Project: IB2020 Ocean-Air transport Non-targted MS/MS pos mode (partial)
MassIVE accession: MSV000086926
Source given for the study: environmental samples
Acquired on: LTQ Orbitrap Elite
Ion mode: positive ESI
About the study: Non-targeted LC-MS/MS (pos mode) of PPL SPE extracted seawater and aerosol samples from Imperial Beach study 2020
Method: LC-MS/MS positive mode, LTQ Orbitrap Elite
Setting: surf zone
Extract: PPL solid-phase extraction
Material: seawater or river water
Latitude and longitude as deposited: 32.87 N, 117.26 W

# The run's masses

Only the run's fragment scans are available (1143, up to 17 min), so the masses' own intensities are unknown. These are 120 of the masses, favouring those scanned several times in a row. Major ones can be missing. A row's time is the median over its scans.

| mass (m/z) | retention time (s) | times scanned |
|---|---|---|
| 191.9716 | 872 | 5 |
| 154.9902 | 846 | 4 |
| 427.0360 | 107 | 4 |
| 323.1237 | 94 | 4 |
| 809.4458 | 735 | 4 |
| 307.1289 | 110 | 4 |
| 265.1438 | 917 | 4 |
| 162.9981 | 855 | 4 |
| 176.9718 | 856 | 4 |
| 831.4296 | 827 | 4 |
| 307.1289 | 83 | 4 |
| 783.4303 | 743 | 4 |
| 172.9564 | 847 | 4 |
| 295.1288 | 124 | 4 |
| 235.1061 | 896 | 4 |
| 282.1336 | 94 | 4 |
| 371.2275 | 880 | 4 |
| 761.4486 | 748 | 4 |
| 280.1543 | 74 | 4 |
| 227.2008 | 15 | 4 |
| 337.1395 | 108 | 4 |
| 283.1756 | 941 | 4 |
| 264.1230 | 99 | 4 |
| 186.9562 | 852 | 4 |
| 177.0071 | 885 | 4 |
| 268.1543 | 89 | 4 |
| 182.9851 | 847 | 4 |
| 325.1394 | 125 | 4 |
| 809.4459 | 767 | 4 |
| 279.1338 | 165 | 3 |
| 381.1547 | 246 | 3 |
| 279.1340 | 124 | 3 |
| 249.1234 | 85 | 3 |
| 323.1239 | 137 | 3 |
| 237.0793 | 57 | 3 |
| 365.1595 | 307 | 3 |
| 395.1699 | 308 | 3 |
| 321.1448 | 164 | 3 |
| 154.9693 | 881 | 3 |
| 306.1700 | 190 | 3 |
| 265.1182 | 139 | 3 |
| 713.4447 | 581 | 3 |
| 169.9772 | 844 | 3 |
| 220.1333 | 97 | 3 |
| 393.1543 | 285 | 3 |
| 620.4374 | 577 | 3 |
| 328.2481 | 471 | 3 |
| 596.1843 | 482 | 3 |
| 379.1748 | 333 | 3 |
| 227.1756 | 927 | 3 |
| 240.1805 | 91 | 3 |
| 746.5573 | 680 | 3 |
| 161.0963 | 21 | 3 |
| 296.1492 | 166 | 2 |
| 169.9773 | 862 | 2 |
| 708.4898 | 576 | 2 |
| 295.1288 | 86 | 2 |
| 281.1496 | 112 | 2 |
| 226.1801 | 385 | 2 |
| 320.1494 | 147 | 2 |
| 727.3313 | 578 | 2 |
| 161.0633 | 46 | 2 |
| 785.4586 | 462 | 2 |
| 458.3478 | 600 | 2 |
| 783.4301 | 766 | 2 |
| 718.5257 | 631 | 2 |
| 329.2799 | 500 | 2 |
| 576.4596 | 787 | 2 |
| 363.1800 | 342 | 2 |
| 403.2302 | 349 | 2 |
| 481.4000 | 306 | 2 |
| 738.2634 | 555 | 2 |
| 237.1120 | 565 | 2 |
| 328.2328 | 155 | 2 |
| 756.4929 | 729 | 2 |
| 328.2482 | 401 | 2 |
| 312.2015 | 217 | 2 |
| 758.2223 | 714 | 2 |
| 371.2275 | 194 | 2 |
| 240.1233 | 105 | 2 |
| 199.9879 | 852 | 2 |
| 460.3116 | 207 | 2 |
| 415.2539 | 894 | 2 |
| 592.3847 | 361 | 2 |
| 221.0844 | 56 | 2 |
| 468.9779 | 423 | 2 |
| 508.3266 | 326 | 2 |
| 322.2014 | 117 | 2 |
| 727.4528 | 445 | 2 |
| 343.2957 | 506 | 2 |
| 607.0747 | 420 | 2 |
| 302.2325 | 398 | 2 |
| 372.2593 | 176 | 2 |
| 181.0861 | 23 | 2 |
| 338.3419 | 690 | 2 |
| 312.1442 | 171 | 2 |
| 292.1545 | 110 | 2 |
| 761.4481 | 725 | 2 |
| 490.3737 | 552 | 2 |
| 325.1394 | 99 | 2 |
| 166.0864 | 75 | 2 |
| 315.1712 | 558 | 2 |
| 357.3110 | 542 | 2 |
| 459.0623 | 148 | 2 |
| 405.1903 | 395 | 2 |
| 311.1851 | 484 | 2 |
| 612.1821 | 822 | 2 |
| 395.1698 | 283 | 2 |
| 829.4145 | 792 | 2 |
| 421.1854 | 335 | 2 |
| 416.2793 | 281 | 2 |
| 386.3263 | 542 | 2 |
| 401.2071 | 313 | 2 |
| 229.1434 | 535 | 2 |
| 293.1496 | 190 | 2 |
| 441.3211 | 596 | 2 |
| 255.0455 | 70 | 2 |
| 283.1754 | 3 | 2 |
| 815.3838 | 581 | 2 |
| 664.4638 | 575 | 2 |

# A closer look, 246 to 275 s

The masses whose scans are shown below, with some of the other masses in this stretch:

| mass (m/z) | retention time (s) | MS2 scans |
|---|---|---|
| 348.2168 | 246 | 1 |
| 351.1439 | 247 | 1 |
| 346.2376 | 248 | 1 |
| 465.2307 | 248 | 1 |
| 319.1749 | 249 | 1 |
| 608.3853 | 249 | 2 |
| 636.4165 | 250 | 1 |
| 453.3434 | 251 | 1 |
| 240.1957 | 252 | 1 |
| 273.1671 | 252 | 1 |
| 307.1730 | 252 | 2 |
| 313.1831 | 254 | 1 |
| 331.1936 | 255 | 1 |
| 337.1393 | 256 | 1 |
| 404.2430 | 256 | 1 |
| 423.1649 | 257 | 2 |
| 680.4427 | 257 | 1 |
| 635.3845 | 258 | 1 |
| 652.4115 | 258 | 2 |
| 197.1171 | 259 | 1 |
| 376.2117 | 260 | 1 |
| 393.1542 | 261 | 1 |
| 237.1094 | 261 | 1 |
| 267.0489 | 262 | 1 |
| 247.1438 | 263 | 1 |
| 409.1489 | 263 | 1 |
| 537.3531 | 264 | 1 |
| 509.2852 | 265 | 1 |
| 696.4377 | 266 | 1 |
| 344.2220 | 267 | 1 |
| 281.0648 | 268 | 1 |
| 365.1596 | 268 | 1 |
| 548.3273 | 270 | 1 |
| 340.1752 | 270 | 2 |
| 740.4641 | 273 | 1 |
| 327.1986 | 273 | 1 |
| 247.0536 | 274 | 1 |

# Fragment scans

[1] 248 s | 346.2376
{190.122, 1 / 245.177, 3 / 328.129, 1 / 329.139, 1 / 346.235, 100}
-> Tentative composition C21H32NO3+. (p = 0.68).
Assigned peaks: 190.122 = C12H16NO+; 245.177 = C16H23NO+•; 346.235 = precursor

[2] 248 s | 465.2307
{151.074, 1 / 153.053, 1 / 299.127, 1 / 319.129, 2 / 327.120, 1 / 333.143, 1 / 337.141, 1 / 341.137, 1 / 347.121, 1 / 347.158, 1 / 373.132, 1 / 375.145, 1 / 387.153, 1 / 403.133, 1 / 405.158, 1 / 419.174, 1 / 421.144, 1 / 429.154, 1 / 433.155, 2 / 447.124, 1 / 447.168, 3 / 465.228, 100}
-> Ion formula C19H38NaO11+; adduct and structure open. This ion alone may not settle the call.

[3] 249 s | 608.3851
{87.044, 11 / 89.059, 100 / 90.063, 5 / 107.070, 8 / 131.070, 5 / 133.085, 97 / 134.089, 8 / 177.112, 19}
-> Formula C26H54O14, ion [M+NH4]+. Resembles HO-PEG13-OH (O(CCOCCOCCOCCOCCO)CCOCCOCCOCCOCCOCCOCCOCCO) but not peak for peak; possibly an isomer.
Assigned peaks: 87.044 = C4H7O2+; 89.059 = C4H9O2+; 133.085 = C6H13O3+; 177.112 = C8H17O4+

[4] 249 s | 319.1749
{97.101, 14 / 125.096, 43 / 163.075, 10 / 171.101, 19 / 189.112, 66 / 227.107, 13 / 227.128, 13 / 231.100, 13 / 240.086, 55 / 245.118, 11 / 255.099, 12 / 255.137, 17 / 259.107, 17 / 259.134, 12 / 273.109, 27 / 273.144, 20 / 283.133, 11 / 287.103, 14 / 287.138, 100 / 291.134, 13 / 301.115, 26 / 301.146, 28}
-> Small ions: 171.101 C9H15O3+, 125.096 C8H13O+, 97.101 C7H13+.

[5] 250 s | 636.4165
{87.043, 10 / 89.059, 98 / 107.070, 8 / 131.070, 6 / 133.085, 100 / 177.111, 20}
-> Ion C28H62NO14+, likely [M+NH4]+ of C28H58O14; structure open. (p = 0.94).
Structure candidates for C28H58O14 [M+NH4]+, most likely first: CCOCCOCCOCCOCCOCCOCCOCCOCCOCCOCCOCCOCCOCCO, p=0.19; OCCOCCOCCOCCOCCOCCOCCCCOCCOCCOCCOCCOCCOCCO (in silico), p=0.13; other, p=0.68
Assigned peaks: 87.043 = C4H7O2+; 89.059 = C4H9O2+; 107.070 = C4H11O3+; 131.070 = C6H11O3+; 133.085 = C6H13O3+; 177.111 = C8H17O4+

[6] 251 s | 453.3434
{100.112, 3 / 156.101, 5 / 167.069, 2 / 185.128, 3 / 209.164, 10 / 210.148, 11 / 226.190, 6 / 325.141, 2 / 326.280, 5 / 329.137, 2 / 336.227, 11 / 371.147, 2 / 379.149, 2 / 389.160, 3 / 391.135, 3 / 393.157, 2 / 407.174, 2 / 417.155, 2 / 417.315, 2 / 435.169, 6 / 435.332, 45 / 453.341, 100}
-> Ion C24H45N4O4+, likely [M+H]+ of C24H44N4O4; structure open. (p = 0.89). Likely class: Lactams.
Structure candidates for C24H44N4O4 [M+H]+, most likely first: O=C1CCCCC(=O)NCCCCCCNC(=O)CCCCC(=O)NCCCCCCN1, p=0.34; other, p=0.66
Assigned peaks: 100.112 = C6H14N+; 156.101 = C8H14NO2+; 167.069 = C9H11O3+; 185.128 = C9H17N2O2+; 209.164 = C12H21N2O+; 210.148 = C12H20NO2+; 226.190 = C12H24N3O+; 326.280 = C18H36N3O2+; 336.227 = C18H30N3O3+; 435.332 = C24H43N4O3+ (loss of H2O); 453.341 = precursor

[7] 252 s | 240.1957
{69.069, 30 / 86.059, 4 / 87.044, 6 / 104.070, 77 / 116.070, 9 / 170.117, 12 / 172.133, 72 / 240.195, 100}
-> Ion formula C14H26NO2+; adduct and structure open. (p = 0.98).
Assigned peaks: 69.069 = C5H9+; 86.059 = C4H8NO+; 87.044 = C4H7O2+; 104.070 = C4H10NO2+; 116.070 = C5H10NO2+; 170.117 = C9H16NO2+ (loss of C5H10); 172.133 = C9H18NO2+ (loss of C5H8); 240.195 = precursor

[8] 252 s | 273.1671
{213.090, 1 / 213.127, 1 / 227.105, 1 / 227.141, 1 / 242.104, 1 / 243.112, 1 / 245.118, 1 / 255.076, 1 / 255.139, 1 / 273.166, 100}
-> Ion formula C12H26NaO5+; adduct and structure open. This ion alone may not settle the call.

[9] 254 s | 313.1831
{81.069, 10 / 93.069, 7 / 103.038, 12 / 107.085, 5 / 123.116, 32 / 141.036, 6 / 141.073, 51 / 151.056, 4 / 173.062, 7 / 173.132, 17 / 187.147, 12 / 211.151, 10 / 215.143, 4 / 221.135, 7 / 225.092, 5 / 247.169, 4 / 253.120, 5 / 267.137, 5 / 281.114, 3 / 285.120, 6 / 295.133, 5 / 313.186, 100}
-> Ranked ion formulas (unconfirmed): C17H29O3S+, score 0.81. Under C17H29O3S+: peaks explained: 247.169 C16H23O2+, 221.135 C14H21S+, 215.143 C15H19O+, 211.151 C13H23S+, 187.147 C14H19+, 173.132 C13H17+, 173.062 C8H13O2S+, 151.056 C9H11S+, 141.073 C8H13S+, 141.036 C7H9OS+, 123.116 C9H15+, 107.085 C8H11+, 103.038 C4H7O3+, 93.069 C7H9+, 81.069 C6H9+.

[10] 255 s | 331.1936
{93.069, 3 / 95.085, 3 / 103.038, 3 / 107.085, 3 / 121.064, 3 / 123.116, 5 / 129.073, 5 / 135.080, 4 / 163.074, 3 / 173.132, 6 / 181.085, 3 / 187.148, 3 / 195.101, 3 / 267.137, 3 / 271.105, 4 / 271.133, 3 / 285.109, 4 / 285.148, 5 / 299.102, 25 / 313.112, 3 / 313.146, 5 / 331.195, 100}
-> Small ions: 173.132 C13H17+, 123.116 C9H15+, 121.064 C8H9O+, 107.085 C8H11+, 103.038 C4H7O3+, 95.085 C7H11+, 93.069 C7H9+.

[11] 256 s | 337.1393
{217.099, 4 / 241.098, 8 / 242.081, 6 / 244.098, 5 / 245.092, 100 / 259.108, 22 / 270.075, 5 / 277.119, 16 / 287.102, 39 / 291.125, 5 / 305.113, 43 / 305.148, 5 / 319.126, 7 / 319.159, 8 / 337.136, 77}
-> Ion formula C16H21N2O6+; adduct and structure open. (p = 0.94).
Assigned peaks: 242.081 = C14H12NO3+; 245.092 = C13H13N2O3+ (loss of C3H8O3); 270.075 = C15H12NO4+; 287.102 = C15H15N2O4+; 305.113 = C15H17N2O5+ (loss of CH4O); 337.136 = precursor

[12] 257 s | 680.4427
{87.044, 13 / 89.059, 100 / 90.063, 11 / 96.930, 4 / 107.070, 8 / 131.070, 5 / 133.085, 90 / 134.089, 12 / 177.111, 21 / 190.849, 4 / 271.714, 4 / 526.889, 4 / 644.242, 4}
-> [M+NH4]+ of C30H62O15; a weak lead is OCCOCCOCCOCCOCCOCCOCCCCOCCOCCOCCOCCOCCOCCOCCO or something close to it. (p = 0.52).
Assigned peaks: 87.044 = C4H7O2+; 89.059 = C4H9O2+; 107.070 = C4H11O3+; 131.070 = C6H11O3+; 133.085 = C6H13O3+; 177.111 = C8H17O4+

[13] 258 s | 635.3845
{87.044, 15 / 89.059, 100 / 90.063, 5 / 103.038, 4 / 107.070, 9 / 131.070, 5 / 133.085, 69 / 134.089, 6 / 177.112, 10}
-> [M+H]+ of C28H58O15, probably HO-PEG14-OH, OCCOCCOCCOCCOCCOCCOCCOCCOCCOCCOCCOCCOCCOCCO. (p = 0.83).
Structure candidates for C28H58O15 [M+H]+, most likely first: HO-PEG14-OH, OCCOCCOCCOCCOCCOCCOCCOCCOCCOCCOCCOCCOCCOCCO, p=0.83; other, p=0.17
Assigned peaks: 87.044 = C4H7O2+; 89.059 = C4H9O2+ (piece *CCOCCO); 103.038 = C4H7O3+; 107.070 = C4H11O3+ (piece *OCCOCCO); 131.070 = C6H11O3+; 133.085 = C6H13O3+ (piece *CCOCCOCCO); 177.112 = C8H17O4+ (piece *CCOCCOCCOCCO)

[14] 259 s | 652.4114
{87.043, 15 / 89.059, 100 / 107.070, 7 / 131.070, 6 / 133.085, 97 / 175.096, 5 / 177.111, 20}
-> Comes out with scan 13, and together they fit one molecule, C28H58O15, as [M+H]+ there and [M+NH4]+ here. [M+NH4]+ of C28H58O15. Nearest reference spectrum HO-PEG14-OH, OCCOCCOCCOCCOCCOCCOCCOCCOCCOCCOCCOCCOCCOCCO; the fit is partial, so an isomer is as likely.
Assigned peaks: 87.043 = C4H7O2+; 89.059 = C4H9O2+; 131.070 = C6H11O3+; 133.085 = C6H13O3+; 175.096 = C8H15O4+; 177.111 = C8H17O4+

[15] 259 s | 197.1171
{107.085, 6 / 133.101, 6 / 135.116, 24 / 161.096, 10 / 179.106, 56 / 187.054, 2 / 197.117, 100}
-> [M+H]+, C11H16O3, CC1(C)CC(O)CC2(C)OC(=O)C=C12, Loliolide [level 2].
Assigned peaks: 107.085 = C8H11+ (loss of C3H6O3); 133.101 = C10H13+ (loss of CH2O2 + H2O); 135.116 = C10H15+ (loss of CH2O3); 161.096 = C11H13O+ (loss of 2 H2O); 179.106 = C11H15O2+ (loss of H2O); 197.117 = precursor

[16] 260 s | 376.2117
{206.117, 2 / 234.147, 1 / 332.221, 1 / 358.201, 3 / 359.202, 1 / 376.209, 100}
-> Ion C21H30NO5+, likely [M+H]+ of C21H29NO5; structure open. (p = 0.78).
Structure candidates for C21H29NO5 [M+H]+, most likely first: CCC1C2C(CCCN3C(C4CCC(=O)O4)CCC23)OC12C=C(C)C(=O)O2, p=0.46; other, p=0.54
Assigned peaks: 206.117 = C12H16NO2+; 234.147 = C14H20NO2+; 332.221 = C20H30NO3+ (loss of CO2); 358.201 = C21H28NO4+ (loss of H2O); 376.209 = precursor

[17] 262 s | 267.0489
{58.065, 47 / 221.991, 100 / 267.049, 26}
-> [M+H]+ of C12H15BrN2; best candidate, uncertain: 5-Bromo-DMT, CN(C)CCc1c[nH]c2ccc(Br)cc12. (p = 0.52).
Structure candidates for C12H15BrN2 [M+H]+, most likely first: 5-Bromo-DMT, CN(C)CCc1c[nH]c2ccc(Br)cc12, p=0.52; 2-(6-bromo-1H-indol-3-yl)-N,N-dimethylethanamine, CN(C)CCc1c[nH]c2cc(Br)ccc12, p=0.10; other, p=0.38
Assigned peaks: 58.065 = C3H8N+; 221.991 = C10H9BrN+ (loss of C2H7N); 267.049 = precursor

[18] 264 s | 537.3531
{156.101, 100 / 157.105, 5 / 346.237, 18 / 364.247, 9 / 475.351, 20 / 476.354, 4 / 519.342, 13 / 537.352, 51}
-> Tentative composition C29H49N2O7+. (p = 0.85).
Assigned peaks: 156.101 = C8H14NO2+; 346.237 = C21H32NO3+; 364.247 = C21H34NO4+; 475.351 = C28H47N2O4+ (loss of CH2O3); 519.342 = C29H47N2O6+ (loss of H2O); 537.352 = precursor

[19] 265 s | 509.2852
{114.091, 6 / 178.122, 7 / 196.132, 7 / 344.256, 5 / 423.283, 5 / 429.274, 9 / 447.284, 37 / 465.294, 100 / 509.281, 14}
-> Tentative composition C26H41N2O8+. (p = 0.53).
Assigned peaks: 114.091 = C6H12NO+; 178.122 = C11H16NO+; 196.132 = C11H18NO2+; 423.283 = C23H39N2O5+ (loss of C3H2O3); 429.274 = C25H37N2O4+ (loss of CH4O4); 447.284 = C25H39N2O5+ (loss of CH2O3); 465.294 = C25H41N2O6+ (loss of CO2); 509.281 = precursor

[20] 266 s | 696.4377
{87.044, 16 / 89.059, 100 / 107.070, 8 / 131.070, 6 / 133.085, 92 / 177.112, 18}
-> [M+NH4]+ of C30H62O16, probably HO-PEG15-OH, OCCOCCOCCOCCOCCOCCOCCOCCOCCOCCOCCOCCOCCOCCOCCO. (p = 0.89).
Structure candidates for C30H62O16 [M+NH4]+, most likely first: HO-PEG15-OH, OCCOCCOCCOCCOCCOCCOCCOCCOCCOCCOCCOCCOCCOCCOCCO, p=0.89; other, p=0.11
Assigned peaks: 87.044 = C4H7O2+; 89.059 = C4H9O2+ (piece *CCOCCO); 107.070 = C4H11O3+ (piece *OCCOCCO); 131.070 = C6H11O3+; 133.085 = C6H13O3+ (piece *CCOCCOCCO); 177.112 = C8H17O4+ (piece *CCOCCOCCOCCO)

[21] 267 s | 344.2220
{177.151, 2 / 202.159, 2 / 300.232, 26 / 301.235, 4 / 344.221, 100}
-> Ion formula C21H30NO3+; adduct and structure open. (p = 1.00).
Assigned peaks: 202.159 = C14H20N+; 300.232 = C20H30NO+ (loss of CO2); 344.221 = precursor

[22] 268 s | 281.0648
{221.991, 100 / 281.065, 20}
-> Ion formula C13H18BrN2+; adduct and structure open. (p = 0.99).
Structure candidates for C13H18BrN2 [M]+, most likely first: 2-(5-bromo-1H-indol-3-yl)ethyl-trimethylazanium, C[N+](C)(C)CCc1c[nH]c2ccc(Br)cc12, p=0.07; C[N+](C)(C)CCc1c[nH]c2cc(Br)ccc12 (in silico), p=0.06; other, p=0.87
Assigned peaks: 221.991 = C10H9BrN+ (loss of C3H9N); 281.065 = precursor

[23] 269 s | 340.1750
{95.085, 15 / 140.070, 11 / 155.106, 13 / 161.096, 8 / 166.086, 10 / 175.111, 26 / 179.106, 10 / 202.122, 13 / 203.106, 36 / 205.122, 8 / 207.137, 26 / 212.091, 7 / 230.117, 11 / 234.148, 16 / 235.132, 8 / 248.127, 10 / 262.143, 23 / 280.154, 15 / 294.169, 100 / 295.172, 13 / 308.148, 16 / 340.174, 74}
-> Ion C17H26NO6+, likely [M+H]+ of C17H25NO6; structure open. (p = 0.98).
Assigned peaks: 95.085 = C7H11+; 140.070 = C7H10NO2+; 155.106 = C9H15O2+; 161.096 = C11H13O+; 166.086 = C9H12NO2+; 175.111 = C12H15O+; 179.106 = C11H15O2+; 202.122 = C13H16NO+; 203.106 = C13H15O2+; 205.122 = C13H17O2+; 207.137 = C13H19O2+; 212.091 = C10H14NO4+; 230.117 = C14H16NO2+; 234.148 = C14H20NO2+; 235.132 = C14H19O3+; 248.127 = C14H18NO3+ (loss of C3H8O3); 262.143 = C15H20NO3+ (loss of C2H6O3); 280.154 = C15H22NO4+ (loss of C2H4O2); 294.169 = C16H24NO4+ (loss of CH2O2); 308.148 = C16H22NO5+ (loss of CH4O); 340.174 = precursor

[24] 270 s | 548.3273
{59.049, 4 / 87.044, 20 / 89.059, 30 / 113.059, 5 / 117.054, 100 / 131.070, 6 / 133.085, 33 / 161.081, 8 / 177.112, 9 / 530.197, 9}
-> [M+NH4]+ of C23H46O13, probably COC(=O)COCCOCCOCCOCCOCCOCCOCCOCCOCCOCCO. (p = 0.71).
Structure candidates for C23H46O13 [M+NH4]+, most likely first: COC(=O)COCCOCCOCCOCCOCCOCCOCCOCCOCCOCCO, p=0.71; O=C(O)CCOCCOCCOCCOCCOCCOCCOCCOCCOCCOCCO, p=0.04; other, p=0.25
Assigned peaks: 59.049 = C3H7O+; 87.044 = C4H7O2+; 89.059 = C4H9O2+ (piece *CCOCCO); 113.059 = C6H9O2+; 117.054 = C5H9O3+; 131.070 = C6H11O3+; 133.085 = C6H13O3+ (piece *CCOCCOCCO); 161.081 = C7H13O4+; 177.112 = C8H17O4+ (piece *CCOCCOCCOCCO)

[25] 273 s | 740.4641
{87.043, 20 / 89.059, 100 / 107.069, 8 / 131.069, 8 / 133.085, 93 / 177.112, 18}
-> [M+NH4]+ of C32H66O17, probably HO-PEG16-OH, OCCOCCOCCOCCOCCOCCOCCOCCOCCOCCOCCOCCOCCOCCOCCOCCO. (p = 0.84).
Structure candidates for C32H66O17 [M+NH4]+, most likely first: HO-PEG16-OH, OCCOCCOCCOCCOCCOCCOCCOCCOCCOCCOCCOCCOCCOCCOCCOCCO, p=0.84; other, p=0.16
Assigned peaks: 87.043 = C4H7O2+; 89.059 = C4H9O2+ (piece *CCOCCO); 107.069 = C4H11O3+ (piece *OCCOCCO); 131.069 = C6H11O3+; 133.085 = C6H13O3+ (piece *CCOCCOCCO); 177.112 = C8H17O4+ (piece *CCOCCOCCOCCO)

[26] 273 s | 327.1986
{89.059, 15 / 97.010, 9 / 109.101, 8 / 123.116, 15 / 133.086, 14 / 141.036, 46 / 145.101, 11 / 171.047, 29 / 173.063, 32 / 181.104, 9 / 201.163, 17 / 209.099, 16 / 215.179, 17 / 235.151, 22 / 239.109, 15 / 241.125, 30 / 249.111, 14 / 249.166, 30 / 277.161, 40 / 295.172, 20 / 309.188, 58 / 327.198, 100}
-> Ion formula C18H31O3S+; adduct and structure open. (p = 0.97).
Assigned peaks: 97.010 = C5H5S+; 109.101 = C8H13+; 123.116 = C9H15+; 141.036 = C7H9OS+; 145.101 = C11H13+; 171.047 = C8H11O2S+; 173.063 = C8H13O2S+; 181.104 = C11H17S+; 201.163 = C15H21+; 209.099 = C12H17OS+; 215.179 = C16H23+; 235.151 = C15H23S+ (loss of C3H8O3); 239.109 = C13H19O2S+ (loss of C5H12O); 241.125 = C13H21O2S+ (loss of C5H10O); 249.166 = C16H25S+ (loss of C2H6O3); 277.161 = C17H25OS+; 295.172 = C17H27O2S+ (loss of CH4O); 309.188 = C18H29O2S+ (loss of H2O); 327.198 = precursor

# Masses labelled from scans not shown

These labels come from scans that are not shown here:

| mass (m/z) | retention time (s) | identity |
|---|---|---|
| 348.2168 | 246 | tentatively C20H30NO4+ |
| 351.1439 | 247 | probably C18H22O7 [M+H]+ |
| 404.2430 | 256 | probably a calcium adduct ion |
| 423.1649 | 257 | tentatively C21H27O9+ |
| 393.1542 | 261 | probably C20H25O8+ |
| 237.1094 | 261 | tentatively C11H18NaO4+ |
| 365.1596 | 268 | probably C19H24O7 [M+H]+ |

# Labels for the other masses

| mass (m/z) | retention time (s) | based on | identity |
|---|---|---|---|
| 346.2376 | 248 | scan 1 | tentatively C21H32NO3+ |
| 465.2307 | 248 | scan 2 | probably C19H38NaO11+ |
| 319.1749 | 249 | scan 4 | unknown |
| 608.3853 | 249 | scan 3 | tentatively HO-PEG13-OH or an isomer, C26H54O14 [M+NH4]+, usually a lab contaminant |
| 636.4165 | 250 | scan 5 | probably C28H58O14 [M+NH4]+, in a PEG-type series, so probably a contaminant |
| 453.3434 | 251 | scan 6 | probably C24H44N4O4 [M+H]+ |
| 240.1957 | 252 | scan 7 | C14H26NO2+ |
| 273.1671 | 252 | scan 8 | probably C12H26NaO5+ |
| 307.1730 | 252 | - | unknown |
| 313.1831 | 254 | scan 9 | unknown |
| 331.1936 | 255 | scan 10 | unknown |
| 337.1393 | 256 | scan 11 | C16H21N2O6+ |
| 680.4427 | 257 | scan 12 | tentatively OCCOCCOCCOCCOCCOCCOCCCCOCCOCCOCCOCCOCCOCCOCCO or an isomer, C30H62O15 [M+NH4]+, usually a lab contaminant |
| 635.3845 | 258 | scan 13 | likely HO-PEG14-OH, C28H58O15 [M+H]+, usually a lab contaminant |
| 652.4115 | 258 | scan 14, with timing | probably [M+NH4]+ of the molecule that gives 635.3845 (likely HO-PEG14-OH), usually a lab contaminant |
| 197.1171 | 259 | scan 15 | putatively Loliolide, C11H16O3 [M+H]+ |
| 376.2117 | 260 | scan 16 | probably C21H29NO5 [M+H]+ |
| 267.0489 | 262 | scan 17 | tentatively 5-Bromo-DMT, C12H15BrN2 [M+H]+ |
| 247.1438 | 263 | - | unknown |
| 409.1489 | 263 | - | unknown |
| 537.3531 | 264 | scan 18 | tentatively C29H49N2O7+ |
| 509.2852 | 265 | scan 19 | tentatively C26H41N2O8+ |
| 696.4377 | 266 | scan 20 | likely HO-PEG15-OH, C30H62O16 [M+NH4]+, usually a lab contaminant |
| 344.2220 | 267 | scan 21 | C21H30NO3+ |
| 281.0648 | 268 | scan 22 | C13H18BrN2+ |
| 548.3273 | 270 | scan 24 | likely COC(=O)COCCOCCOCCOCCOCCOCCOCCOCCOCCOCCO, C23H46O13 [M+NH4]+, usually a lab contaminant |
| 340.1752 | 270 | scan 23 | probably C17H25NO6 [M+H]+ |
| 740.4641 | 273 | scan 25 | likely HO-PEG16-OH, C32H66O17 [M+NH4]+, usually a lab contaminant |
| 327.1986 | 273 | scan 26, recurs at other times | C18H31O3S+ (perhaps background, or a peak's tail) |
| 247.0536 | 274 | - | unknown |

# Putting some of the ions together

- At 258 s, 2 masses probably come from one molecule, likely HO-PEG14-OH (C28H58O15), usually a lab contaminant: 635.3845 [M+H]+ and 652.4115 [M+NH4]+.